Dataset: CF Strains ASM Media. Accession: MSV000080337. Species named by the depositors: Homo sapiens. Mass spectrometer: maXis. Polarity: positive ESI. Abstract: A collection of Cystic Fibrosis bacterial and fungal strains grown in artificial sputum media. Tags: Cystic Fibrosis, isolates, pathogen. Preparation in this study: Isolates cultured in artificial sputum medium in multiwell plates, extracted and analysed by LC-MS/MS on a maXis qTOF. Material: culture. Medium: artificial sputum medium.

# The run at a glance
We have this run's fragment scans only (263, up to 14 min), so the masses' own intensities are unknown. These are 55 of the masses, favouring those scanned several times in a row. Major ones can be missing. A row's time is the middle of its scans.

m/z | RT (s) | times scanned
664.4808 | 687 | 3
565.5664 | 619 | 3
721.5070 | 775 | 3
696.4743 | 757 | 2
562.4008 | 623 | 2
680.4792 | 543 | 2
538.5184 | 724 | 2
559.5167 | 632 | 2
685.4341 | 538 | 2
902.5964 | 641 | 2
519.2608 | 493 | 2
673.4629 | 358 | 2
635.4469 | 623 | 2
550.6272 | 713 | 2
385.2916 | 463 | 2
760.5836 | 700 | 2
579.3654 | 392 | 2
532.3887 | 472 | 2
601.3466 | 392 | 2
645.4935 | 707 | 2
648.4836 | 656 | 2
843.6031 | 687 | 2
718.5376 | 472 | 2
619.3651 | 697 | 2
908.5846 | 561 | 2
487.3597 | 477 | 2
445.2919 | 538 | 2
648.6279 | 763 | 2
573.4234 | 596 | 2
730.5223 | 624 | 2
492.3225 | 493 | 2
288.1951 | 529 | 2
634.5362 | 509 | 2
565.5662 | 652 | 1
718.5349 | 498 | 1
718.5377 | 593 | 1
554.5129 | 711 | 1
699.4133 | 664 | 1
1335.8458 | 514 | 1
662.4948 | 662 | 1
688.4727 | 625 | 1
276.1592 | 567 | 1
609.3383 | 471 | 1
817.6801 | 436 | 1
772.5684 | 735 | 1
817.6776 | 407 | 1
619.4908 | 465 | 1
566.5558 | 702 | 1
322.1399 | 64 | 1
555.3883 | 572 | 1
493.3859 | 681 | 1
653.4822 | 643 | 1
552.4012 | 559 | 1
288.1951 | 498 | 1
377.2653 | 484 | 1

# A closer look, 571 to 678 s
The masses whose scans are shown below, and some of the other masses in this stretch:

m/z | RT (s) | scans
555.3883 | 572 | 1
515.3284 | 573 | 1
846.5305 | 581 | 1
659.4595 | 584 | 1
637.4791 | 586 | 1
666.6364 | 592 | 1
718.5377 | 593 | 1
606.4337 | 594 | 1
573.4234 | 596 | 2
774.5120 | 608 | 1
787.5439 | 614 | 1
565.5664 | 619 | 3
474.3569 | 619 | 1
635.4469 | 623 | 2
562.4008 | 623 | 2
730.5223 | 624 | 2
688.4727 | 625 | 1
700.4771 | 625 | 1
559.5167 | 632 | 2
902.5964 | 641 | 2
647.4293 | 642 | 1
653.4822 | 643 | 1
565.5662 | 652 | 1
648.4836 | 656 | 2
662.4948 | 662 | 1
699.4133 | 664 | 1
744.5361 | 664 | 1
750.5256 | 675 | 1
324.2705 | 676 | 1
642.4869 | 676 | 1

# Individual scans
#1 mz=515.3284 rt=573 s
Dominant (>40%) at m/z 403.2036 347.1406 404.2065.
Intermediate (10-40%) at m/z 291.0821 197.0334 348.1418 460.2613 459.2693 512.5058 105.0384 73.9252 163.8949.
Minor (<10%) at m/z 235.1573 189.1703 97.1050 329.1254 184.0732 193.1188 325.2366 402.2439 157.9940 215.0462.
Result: Best ion formula, uncertain: C31H48O4P+.

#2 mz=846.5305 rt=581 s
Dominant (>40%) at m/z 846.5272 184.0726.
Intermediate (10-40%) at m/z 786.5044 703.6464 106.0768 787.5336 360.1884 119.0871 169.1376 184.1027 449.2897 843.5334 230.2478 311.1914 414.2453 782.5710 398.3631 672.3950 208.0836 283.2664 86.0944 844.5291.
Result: Best ion formula, uncertain: C45H78NNaO10P+. Another ion of the same compound would help confirm this. (p = 0.55).
Annotated peaks:
  846.5272: precursor
  786.5044: C43H74NNaO8P+ (loss of C2H4O2)
  672.3950: C36H60NNaO7P+ (loss of C9H18O3)
  398.3631: C24H48NO3+
  230.2478: C14H32NO+

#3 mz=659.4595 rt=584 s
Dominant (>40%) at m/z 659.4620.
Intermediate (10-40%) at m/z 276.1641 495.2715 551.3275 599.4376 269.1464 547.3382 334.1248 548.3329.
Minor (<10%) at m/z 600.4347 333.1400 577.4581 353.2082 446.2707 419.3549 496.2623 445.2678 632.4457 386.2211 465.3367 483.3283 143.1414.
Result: C36H64N2NaO7+; most likely C36H64N2O7 as [M+Na]+. No structure assigned. This scan alone may not settle the call. (p = 0.84).
Annotated peaks:
  659.4620: precursor
  632.4457: C35H63NNaO7+ (loss of HCN)
  599.4376: C34H60N2NaO5+ (loss of C2H4O2)
  547.3382: C28H48N2NaO7+ (loss of C8H16)
  465.3367: C29H46NaO3+ (loss of C7H18N2O4)
  445.2678: C23H38N2NaO5+
  419.3549: C27H47O3+
  269.1464: C11H22N2NaO4+

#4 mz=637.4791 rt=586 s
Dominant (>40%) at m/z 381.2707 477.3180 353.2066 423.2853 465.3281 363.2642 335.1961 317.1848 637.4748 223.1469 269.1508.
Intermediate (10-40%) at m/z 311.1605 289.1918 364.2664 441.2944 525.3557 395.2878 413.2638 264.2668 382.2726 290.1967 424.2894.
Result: Elutes with scan 3, and the two masses fit one molecule, C36H64N2O7, as [M+Na]+ there and [M+H]+ here. So this ion is probably C36H65N2O7+.
Annotated peaks:
  637.4748: precursor
  525.3557: C28H49N2O7+ (loss of C8H16)
  477.3180: C28H45O6+ (loss of C8H20N2O)
  441.2944: C23H41N2O6+ (loss of C13H24O)
  423.2853: C23H39N2O5+
  413.2638: C21H37N2O6+
  364.2664: C18H38NO6+
  363.2642: C21H35N2O3+
  353.2066: C18H29N2O5+
  335.1961: C18H27N2O4+
  317.1848: C18H25N2O3+
  311.1605: C15H23N2O5+
  290.1967: C14H28NO5+
  289.1918: C17H25N2O2+
  269.1508: C13H21N2O4+
  264.2668: C18H34N+
  223.1469: C17H19+

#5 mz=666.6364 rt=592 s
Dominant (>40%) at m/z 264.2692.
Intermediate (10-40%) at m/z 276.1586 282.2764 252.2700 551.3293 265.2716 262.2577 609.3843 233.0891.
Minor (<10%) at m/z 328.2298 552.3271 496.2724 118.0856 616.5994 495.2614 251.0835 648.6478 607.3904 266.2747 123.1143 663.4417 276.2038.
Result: Likely the lipid Cer 42:1;O3 (C42H83NO4, [M+H]+).

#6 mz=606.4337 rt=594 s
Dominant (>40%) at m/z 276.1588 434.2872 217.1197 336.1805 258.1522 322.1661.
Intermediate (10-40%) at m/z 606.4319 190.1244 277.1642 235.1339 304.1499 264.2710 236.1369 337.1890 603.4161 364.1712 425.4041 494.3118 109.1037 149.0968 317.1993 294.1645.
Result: Unknown.

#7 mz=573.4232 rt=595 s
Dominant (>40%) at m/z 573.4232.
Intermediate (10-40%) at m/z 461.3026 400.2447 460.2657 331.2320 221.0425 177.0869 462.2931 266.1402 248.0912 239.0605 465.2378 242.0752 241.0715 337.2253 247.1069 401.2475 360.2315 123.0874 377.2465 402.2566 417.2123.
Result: Best ion formula, uncertain: C32H58N2NaO5+. Another ion of the same compound would help confirm this. (p = 0.71).
Annotated peaks:
  573.4232: precursor
  461.3026: C24H42N2NaO5+ (loss of C8H16)
  400.2447: C22H35NNaO4+ (loss of C10H23NO)
  377.2465: C21H33N2O4+
  266.1402: C14H20NO4+
  221.0425: C9H10NaO5+
  177.0869: C6H13N2O4+

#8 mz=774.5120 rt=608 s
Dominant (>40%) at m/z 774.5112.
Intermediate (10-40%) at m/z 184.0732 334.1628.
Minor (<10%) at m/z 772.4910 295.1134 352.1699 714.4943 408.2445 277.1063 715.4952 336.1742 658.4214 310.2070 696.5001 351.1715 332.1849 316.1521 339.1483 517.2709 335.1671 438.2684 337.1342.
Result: Best ion formula, uncertain: C44H73NO8P+. This scan alone may not settle the call. (p = 0.71).
Annotated peaks:
  774.5112: precursor
  658.4214: C38H61NO6P+ (loss of C6H12O2)
  517.2709: C29H42O6P+
  295.1134: C22H15O+
  184.0732: C5H15NO4P+

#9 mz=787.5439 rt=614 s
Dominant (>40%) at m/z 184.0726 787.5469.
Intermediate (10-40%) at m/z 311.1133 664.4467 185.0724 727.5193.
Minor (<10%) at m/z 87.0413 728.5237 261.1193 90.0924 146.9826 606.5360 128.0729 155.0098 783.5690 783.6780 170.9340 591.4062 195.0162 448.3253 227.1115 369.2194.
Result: Neutral losses: C2H4O2 to 727.5193. Fragments with one fitting formula: 90.0924 C4H12NO+.

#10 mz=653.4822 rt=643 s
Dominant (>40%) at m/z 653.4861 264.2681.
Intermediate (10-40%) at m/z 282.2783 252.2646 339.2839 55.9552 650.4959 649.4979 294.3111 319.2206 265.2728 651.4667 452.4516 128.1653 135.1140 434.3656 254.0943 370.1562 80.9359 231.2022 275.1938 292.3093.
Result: Not annotated.

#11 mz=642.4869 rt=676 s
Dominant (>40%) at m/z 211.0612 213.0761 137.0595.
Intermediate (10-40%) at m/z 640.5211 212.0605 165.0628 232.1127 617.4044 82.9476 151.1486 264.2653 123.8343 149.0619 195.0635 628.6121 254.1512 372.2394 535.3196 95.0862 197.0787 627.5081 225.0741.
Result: Fragments with one fitting formula: 151.1486 C11H19+, 95.0862 C7H11+.

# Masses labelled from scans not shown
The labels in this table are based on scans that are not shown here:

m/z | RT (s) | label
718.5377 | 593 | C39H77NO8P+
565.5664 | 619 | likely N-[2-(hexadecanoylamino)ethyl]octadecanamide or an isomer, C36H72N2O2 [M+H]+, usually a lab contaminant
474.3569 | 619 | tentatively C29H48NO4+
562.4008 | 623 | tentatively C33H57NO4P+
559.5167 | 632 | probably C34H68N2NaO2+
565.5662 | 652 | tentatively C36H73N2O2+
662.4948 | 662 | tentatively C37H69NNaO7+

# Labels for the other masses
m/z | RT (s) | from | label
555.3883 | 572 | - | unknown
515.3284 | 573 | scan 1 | tentatively C31H48O4P+
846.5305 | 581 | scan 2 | tentatively C45H78NNaO10P+
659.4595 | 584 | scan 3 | probably C36H64N2O7 [M+Na]+
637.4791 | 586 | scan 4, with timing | probably [M+H]+ of the molecule that gives 659.4595 (C36H64N2O7)
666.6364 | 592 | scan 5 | likely Cer 42:1;O3, C42H83NO4 [M+H]+
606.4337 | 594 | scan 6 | unknown
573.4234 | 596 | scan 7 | tentatively C32H58N2NaO5+
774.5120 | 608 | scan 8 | tentatively C44H73NO8P+
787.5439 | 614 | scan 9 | unknown
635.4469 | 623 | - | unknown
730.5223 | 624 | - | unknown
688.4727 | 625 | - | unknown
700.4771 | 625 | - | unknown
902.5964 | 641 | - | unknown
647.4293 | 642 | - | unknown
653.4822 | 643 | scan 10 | unknown
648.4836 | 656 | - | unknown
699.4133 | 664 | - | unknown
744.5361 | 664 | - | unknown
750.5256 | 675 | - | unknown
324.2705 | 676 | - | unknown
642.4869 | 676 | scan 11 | unknown

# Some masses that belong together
- At 584 s, 2 masses probably come from one molecule, C36H64N2O7: 659.4595 [M+Na]+ and 637.4791 [M+H]+.